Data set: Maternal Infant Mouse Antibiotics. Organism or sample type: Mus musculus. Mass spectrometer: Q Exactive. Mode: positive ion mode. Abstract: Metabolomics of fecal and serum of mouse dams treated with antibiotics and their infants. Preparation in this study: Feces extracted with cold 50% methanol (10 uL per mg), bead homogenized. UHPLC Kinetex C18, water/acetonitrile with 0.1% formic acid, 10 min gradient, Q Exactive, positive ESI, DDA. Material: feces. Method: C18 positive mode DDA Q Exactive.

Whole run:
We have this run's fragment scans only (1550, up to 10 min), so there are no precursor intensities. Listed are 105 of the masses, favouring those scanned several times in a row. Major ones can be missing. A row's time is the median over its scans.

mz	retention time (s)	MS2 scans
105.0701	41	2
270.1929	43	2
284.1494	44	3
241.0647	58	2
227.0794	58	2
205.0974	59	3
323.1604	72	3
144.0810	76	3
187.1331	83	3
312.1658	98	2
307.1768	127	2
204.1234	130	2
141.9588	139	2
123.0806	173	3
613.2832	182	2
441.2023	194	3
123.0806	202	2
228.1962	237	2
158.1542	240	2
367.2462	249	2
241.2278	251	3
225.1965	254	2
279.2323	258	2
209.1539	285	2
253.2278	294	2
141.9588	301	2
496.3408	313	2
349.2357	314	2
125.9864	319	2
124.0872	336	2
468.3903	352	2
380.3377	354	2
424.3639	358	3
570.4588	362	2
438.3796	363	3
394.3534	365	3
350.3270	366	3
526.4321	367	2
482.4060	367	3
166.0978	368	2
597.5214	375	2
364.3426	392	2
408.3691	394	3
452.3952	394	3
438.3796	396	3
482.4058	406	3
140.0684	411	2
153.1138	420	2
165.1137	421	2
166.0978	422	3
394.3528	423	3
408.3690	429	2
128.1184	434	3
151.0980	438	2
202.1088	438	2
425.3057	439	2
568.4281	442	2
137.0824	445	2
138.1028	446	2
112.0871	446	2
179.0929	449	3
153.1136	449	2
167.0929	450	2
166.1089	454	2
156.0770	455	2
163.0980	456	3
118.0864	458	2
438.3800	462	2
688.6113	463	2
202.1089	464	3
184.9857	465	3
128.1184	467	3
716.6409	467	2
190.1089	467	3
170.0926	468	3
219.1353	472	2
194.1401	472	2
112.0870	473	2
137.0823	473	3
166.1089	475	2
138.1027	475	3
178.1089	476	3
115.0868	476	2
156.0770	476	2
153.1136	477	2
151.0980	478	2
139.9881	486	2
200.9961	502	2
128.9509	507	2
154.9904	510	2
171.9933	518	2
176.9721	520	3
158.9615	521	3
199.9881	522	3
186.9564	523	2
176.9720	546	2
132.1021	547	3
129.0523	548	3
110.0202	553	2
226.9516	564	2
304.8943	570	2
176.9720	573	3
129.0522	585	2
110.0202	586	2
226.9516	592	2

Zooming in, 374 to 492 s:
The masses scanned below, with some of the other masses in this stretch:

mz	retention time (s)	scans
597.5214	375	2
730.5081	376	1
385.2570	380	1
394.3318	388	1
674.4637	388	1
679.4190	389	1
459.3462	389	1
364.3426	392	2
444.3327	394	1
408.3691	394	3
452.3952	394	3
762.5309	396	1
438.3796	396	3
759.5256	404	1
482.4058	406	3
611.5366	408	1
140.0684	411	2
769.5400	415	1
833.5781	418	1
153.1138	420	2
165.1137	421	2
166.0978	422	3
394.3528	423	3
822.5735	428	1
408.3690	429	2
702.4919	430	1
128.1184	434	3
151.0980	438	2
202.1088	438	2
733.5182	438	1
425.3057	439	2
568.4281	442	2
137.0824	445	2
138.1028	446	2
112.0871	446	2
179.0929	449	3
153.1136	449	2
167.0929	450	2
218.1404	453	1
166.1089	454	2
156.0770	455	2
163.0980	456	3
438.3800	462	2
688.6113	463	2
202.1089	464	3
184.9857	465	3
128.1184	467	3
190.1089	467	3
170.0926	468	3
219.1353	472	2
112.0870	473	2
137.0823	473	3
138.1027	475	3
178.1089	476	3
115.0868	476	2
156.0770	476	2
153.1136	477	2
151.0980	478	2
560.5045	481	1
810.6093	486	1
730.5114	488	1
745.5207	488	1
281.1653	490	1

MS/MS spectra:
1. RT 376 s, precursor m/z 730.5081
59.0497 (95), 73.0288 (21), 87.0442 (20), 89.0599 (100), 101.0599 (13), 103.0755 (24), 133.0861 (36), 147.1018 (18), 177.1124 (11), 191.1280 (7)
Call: Low-mass fragments fit 147.1018 C7H15O3+, 133.0861 C6H13O3+, 103.0755 C5H11O2+, 101.0599 C5H9O2+, 89.0599 C4H9O2+, 87.0442 C4H7O2+, 73.0288 C3H5O2+, 59.0497 C3H7O+. Possible markers: 133.0861 (polyethylene glycol unit), 89.0599 (polyethylene glycol unit).

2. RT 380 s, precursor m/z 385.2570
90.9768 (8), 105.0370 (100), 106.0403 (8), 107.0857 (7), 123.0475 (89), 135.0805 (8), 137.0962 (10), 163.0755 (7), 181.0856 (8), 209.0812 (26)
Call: Low-mass fragments fit 137.0962 C9H13O+, 135.0805 C9H11O+, 107.0857 C8H11+.

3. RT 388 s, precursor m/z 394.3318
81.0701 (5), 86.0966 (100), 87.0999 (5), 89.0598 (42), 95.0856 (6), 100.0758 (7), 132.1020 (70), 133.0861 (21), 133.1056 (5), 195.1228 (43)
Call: Ion C24H44NO3+, likely [M+H]+ of C24H43NO3; structure open.
Assigned peaks: 81.0701 C6H9+ | 86.0966 C5H12N+ | 95.0856 C7H11+ | 100.0758 C5H10NO+ | 132.1020 C6H14NO2+

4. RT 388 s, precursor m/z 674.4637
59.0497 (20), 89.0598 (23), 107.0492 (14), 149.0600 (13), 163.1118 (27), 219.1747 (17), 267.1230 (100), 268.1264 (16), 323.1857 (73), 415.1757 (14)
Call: Ion C39H64NO8+, likely [M+NH4]+ of C39H60O8; structure open. Class: Benzene and substituted derivatives.
Assigned peaks: 59.0497 C3H7O+ | 107.0492 C7H7O+ | 149.0600 C9H9O2+ | 163.1118 C11H15O+ | 219.1747 C15H23O+ | 267.1230 C14H19O5+ | 323.1857 C18H27O5+
Structure candidates for C39H60O8 [M+NH4]+, most likely first: CC(C)(C)c1cc(CCC(=O)OCC(CO)(CO)COC(=O)CCc2cc(C(C)(C)C)c(O)c(C(C)(C)C)c2)cc(C(C)(C)C)c1O, p=60% | other, p=40%

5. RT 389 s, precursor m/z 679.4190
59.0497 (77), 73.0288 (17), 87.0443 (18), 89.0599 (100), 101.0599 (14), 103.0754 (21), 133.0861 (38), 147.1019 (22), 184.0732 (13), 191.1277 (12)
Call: Elutes with scan 4, and the two masses fit one molecule, C39H60O8, as [M+NH4]+ there and [M+Na]+ here. [M+Na]+ of C39H60O8, probably CC(C)(C)c1cc(CCC(=O)OCC(CO)(CO)COC(=O)CCc2cc(C(C)(C)C)c(O)c(C(C)(C)C)c2)cc(C(C)(C)C)c1O. This ion alone may not settle the call.
Assigned peaks: 59.0497 C3H7O+ | 73.0288 C3H5O2+ | 87.0443 C4H7O2+ | 101.0599 C5H9O2+ | 103.0754 C5H11O2+ | 147.1019 C7H15O3+ | 191.1277 C9H19O4+

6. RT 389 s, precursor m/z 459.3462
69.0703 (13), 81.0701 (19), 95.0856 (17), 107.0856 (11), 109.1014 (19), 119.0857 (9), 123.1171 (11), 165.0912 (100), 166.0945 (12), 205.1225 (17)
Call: Ion C29H47O4+, likely [M+H]+ of C29H46O4; structure open. Class: Prenol lipids.
Assigned peaks: 69.0703 C5H9+ | 81.0701 C6H9+ | 95.0856 C7H11+ | 107.0856 C8H11+ | 109.1014 C8H13+ | 119.0857 C9H11+ | 123.1171 C9H15+ | 165.0912 C10H13O2+ | 205.1225 C13H17O2+
Structure candidates for C29H46O4 [M+H]+, most likely first: CC(=CCCC(C)CCCC(C)CCCC1(C)CCc2c(C)c(O)c(C)c(C)c2O1)C(=O)O (in silico), p=13% | Cc1c(C)c2c(c(C=O)c1O)CCC(C)(C(=O)CCC(C)CCCC(C)CCCC(C)C)O2, p=4% | other, p=83%

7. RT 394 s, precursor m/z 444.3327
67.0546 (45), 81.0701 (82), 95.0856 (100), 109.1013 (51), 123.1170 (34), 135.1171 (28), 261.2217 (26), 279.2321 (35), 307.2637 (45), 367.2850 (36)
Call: Ion C24H46NO6+, likely [M+NH4]+ of C24H42O6; structure open.
Assigned peaks: 67.0546 C5H7+ | 81.0701 C6H9+ | 95.0856 C7H11+ | 109.1013 C8H13+ | 123.1170 C9H15+ | 135.1171 C10H15+ | 279.2321 C18H31O2+ (C6H15NO4 lost) | 307.2637 C20H35O2+ (C4H11NO4 lost) | 367.2850 C22H39O4+ (C2H7NO2 lost)
Structure candidates for C24H42O6 [M+NH4]+, most likely first: CCCCCC=CCC(OC(C)=O)C(CCCCCCCC(=O)OCC)OC(C)=O (in silico), p=15% | other, p=85%

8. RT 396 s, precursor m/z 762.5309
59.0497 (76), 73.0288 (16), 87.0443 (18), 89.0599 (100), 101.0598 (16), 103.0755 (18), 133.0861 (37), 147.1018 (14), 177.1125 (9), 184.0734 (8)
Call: Low-mass fragments fit 147.1018 C7H15O3+, 133.0861 C6H13O3+, 103.0755 C5H11O2+, 101.0598 C5H9O2+, 89.0599 C4H9O2+, 87.0443 C4H7O2+, 73.0288 C3H5O2+, 59.0497 C3H7O+. Possible markers: 133.0861 (polyethylene glycol unit), 89.0599 (polyethylene glycol unit).

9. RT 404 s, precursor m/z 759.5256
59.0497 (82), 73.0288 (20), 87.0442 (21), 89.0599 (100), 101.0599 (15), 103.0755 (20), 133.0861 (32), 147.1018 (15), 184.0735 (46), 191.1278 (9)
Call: Low-mass fragments fit 147.1018 C7H15O3+, 133.0861 C6H13O3+, 103.0755 C5H11O2+, 101.0599 C5H9O2+, 89.0599 C4H9O2+, 87.0442 C4H7O2+, 73.0288 C3H5O2+, 59.0497 C3H7O+. Possible markers: 133.0861 (polyethylene glycol unit), 89.0599 (polyethylene glycol unit).

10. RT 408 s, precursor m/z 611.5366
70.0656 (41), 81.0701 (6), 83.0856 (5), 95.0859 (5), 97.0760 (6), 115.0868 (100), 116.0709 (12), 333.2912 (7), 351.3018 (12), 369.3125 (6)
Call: Ion C36H71N2O5+, likely [M+H]+ of C36H70N2O5; structure open.
Assigned peaks: 70.0656 C4H8N+ | 81.0701 C6H9+ | 83.0856 C6H11+ | 95.0859 C7H11+ | 97.0760 C5H9N2+ | 115.0868 C5H11N2O+ | 116.0709 C5H10NO2+ | 333.2912 C21H37N2O+ | 351.3018 C21H39N2O2+ | 369.3125 C21H41N2O3+
Structure candidates for C36H70N2O5 [M+H]+, most likely first: CCCCCCCCCCCCCC(CC(=O)NC(CCCN)C(=O)O)OC(=O)CCCCCCCCCCCC(C)C (in silico), p=8% | CC(C)CCCCCCCCCCCC(=O)OC(CCCCCCCCCCC(C)C)CC(=O)NC(CCCN)C(=O)O (in silico), p=3% | other, p=89%

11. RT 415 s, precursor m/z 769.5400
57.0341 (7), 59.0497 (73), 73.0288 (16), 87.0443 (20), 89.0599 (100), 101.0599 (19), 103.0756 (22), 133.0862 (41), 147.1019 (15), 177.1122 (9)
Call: Low-mass fragments fit 147.1019 C7H15O3+, 133.0862 C6H13O3+, 103.0756 C5H11O2+, 101.0599 C5H9O2+, 89.0599 C4H9O2+, 87.0443 C4H7O2+, 73.0288 C3H5O2+, 59.0497 C3H7O+. Possible markers: 133.0862 (polyethylene glycol unit), 89.0599 (polyethylene glycol unit).

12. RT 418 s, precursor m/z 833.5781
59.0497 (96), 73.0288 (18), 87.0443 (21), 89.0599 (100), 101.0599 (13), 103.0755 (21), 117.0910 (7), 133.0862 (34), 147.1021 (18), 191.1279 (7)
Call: Low-mass fragments fit 147.1021 C7H15O3+, 133.0862 C6H13O3+, 117.0910 C6H13O2+, 103.0755 C5H11O2+, 101.0599 C5H9O2+, 89.0599 C4H9O2+, 87.0443 C4H7O2+, 73.0288 C3H5O2+, 59.0497 C3H7O+. Possible markers: 133.0862 (polyethylene glycol unit), 89.0599 (polyethylene glycol unit).

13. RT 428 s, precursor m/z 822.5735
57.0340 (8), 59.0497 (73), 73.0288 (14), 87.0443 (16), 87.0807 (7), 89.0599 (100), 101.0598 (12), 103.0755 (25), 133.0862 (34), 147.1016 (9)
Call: Low-mass fragments fit 147.1016 C7H15O3+, 133.0862 C6H13O3+, 103.0755 C5H11O2+, 101.0598 C5H9O2+, 89.0599 C4H9O2+, 87.0807 C5H11O+, 87.0443 C4H7O2+, 73.0288 C3H5O2+, 59.0497 C3H7O+, 57.0340 C3H5O+. Possible markers: 133.0862 (polyethylene glycol unit), 89.0599 (polyethylene glycol unit).

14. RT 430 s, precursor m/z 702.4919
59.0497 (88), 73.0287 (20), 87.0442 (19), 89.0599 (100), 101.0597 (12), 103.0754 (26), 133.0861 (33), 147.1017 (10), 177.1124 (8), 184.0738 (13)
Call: Ranked ion formulas (unconfirmed): C34H73NO11P+, score 0.12. Low-mass fragments fit 147.1017 C7H15O3+, 133.0861 C6H13O3+, 103.0754 C5H11O2+, 101.0597 C5H9O2+, 89.0599 C4H9O2+, 87.0442 C4H7O2+, 73.0287 C3H5O2+, 59.0497 C3H7O+. Possible markers: 133.0861 (polyethylene glycol unit), 89.0599 (polyethylene glycol unit).

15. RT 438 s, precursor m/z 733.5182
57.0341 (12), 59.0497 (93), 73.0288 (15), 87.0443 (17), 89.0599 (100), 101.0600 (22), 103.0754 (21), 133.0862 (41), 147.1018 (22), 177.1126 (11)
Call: Low-mass fragments fit 147.1018 C7H15O3+, 133.0862 C6H13O3+, 103.0754 C5H11O2+, 101.0600 C5H9O2+, 89.0599 C4H9O2+, 87.0443 C4H7O2+, 73.0288 C3H5O2+. Possible markers: 133.0862 (polyethylene glycol unit), 89.0599 (polyethylene glycol unit).

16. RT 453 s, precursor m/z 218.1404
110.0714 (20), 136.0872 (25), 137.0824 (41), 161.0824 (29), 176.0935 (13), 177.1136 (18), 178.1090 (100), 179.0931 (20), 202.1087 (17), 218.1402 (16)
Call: Tentative composition C11H16N5+. The call may need more than this one scan.
Assigned peaks: 110.0714 C5H8N3+ (C6H8N2 lost) | 136.0872 C7H10N3+ (C4H6N2 lost) | 137.0824 C6H9N4+ (C5H7N lost) | 161.0824 C8H9N4+ (C3H7N lost) | 176.0935 C8H10N5+ (C3H6 lost) | 178.1090 C8H12N5+ (C3H4 lost) | 202.1087 C10H12N5+ (CH4 lost) | 218.1402 C11H16N5+ (precursor)

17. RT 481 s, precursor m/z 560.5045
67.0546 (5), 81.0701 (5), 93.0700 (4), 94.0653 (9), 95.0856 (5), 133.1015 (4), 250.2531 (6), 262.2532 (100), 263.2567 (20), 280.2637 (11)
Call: Ion C36H66NO3+, likely [M+H]+ of C36H65NO3; structure open.
Assigned peaks: 67.0546 C5H7+ | 81.0701 C6H9+ | 94.0653 C6H8N+ | 95.0856 C7H11+ | 250.2531 C17H32N+ | 262.2532 C18H32N+ | 280.2637 C18H34NO+

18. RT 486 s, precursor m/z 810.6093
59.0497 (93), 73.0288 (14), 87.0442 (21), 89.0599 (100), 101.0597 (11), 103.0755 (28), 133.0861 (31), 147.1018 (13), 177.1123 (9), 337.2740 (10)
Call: Low-mass fragments fit 147.1018 C7H15O3+, 133.0861 C6H13O3+, 103.0755 C5H11O2+, 101.0597 C5H9O2+, 89.0599 C4H9O2+, 87.0442 C4H7O2+, 73.0288 C3H5O2+, 59.0497 C3H7O+. Possible markers: 133.0861 (polyethylene glycol unit), 89.0599 (polyethylene glycol unit).

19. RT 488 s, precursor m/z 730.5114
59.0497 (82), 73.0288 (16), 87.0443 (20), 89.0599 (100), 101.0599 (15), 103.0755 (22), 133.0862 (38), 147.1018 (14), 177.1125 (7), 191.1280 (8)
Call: Ranked ion formulas (unconfirmed): C39H72NO11+, score 0.73. Under C39H72NO11+: peaks explained: 191.1280 C9H19O4+, 147.1018 C7H15O3+, 103.0755 C5H11O2+, 101.0599 C5H9O2+, 87.0443 C4H7O2+, 73.0288 C3H5O2+, 59.0497 C3H7O+.

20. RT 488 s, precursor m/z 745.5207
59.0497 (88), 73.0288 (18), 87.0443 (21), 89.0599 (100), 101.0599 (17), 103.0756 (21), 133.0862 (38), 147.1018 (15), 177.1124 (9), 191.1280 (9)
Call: Low-mass fragments fit 147.1018 C7H15O3+, 133.0862 C6H13O3+, 103.0756 C5H11O2+, 101.0599 C5H9O2+, 89.0599 C4H9O2+, 87.0443 C4H7O2+, 73.0288 C3H5O2+, 59.0497 C3H7O+. Possible markers: 133.0862 (polyethylene glycol unit), 89.0599 (polyethylene glycol unit).

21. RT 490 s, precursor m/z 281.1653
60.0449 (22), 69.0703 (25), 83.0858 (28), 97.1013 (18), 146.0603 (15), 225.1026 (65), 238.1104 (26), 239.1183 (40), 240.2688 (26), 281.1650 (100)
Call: Ion formula C18H21N2O+; adduct and structure open.
Assigned peaks: 60.0449 C2H6NO+ | 69.0703 C5H9+ | 83.0858 C6H11+ (C12H10N2O lost) | 97.1013 C7H13+ (C11H8N2O lost) | 146.0603 C9H8NO+ (C9H13N lost) | 225.1026 C14H13N2O+ (C4H8 lost) | 238.1104 C15H14N2O+• | 239.1183 C15H15N2O+ (C3H6 lost) | 281.1650 C18H21N2O+ (precursor)

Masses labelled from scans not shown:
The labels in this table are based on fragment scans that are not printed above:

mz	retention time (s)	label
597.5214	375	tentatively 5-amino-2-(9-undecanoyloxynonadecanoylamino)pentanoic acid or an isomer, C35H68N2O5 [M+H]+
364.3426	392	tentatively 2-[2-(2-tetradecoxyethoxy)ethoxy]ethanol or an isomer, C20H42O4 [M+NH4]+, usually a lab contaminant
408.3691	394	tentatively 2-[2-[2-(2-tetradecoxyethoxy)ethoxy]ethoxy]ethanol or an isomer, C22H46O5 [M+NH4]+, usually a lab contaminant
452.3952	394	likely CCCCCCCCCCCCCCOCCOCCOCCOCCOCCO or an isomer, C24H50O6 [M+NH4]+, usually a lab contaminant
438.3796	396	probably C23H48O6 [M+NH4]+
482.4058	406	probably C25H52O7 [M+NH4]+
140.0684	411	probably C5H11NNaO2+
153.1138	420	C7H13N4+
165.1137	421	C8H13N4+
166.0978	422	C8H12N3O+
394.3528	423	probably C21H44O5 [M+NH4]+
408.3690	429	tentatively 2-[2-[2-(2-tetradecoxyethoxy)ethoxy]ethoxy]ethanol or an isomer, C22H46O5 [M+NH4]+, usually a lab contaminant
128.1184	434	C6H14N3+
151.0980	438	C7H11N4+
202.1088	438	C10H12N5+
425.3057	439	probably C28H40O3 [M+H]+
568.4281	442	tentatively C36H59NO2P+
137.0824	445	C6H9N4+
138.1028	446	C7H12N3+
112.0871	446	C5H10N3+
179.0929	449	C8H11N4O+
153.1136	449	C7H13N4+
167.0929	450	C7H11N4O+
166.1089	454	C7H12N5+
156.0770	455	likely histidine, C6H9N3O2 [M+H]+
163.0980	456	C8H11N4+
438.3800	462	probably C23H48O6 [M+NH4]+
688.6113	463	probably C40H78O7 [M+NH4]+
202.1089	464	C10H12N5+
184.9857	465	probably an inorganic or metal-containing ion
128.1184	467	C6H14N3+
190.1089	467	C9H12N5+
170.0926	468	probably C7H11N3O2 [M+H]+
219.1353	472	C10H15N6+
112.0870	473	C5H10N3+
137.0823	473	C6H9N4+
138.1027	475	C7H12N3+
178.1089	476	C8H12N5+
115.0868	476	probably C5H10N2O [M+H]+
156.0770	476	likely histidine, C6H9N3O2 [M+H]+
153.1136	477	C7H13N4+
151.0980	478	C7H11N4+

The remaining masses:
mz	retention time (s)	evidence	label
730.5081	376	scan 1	unknown
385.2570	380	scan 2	unknown
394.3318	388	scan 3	probably C24H43NO3 [M+H]+
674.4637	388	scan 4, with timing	probably [M+NH4]+ of the molecule that gives 679.4190 (C39H60O8), usually a lab contaminant
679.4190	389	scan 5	likely CC(C)(C)c1cc(CCC(=O)OCC(CO)(CO)COC(=O)CCc2cc(C(C)(C)C)c(O)c(C(C)(C)C)c2)cc(C(C)(C)C)c1O, C39H60O8 [M+Na]+, usually a lab contaminant
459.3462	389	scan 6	probably C29H46O4 [M+H]+
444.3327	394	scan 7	probably C24H42O6 [M+NH4]+
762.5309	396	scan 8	unknown
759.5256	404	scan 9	unknown
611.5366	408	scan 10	probably C36H70N2O5 [M+H]+
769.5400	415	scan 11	unknown
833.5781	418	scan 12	unknown
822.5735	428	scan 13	unknown
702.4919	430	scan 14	unknown
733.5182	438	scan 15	unknown
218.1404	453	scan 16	tentatively C11H16N5+
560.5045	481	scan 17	probably C36H65NO3 [M+H]+
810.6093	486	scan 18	unknown
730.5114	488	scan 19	unknown
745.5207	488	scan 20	unknown
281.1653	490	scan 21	C18H21N2O+

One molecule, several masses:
- At 389 s, 2 masses probably come from one molecule, likely CC(C)(C)c1cc(CCC(=O)OCC(CO)(CO)COC(=O)CCc2cc(C(C)(C)C)c(O)c(C(C)(C)C)c2)cc(C(C)(C)C)c1O (C39H60O8), usually a lab contaminant: 679.4190 [M+Na]+ and 674.4637 [M+NH4]+.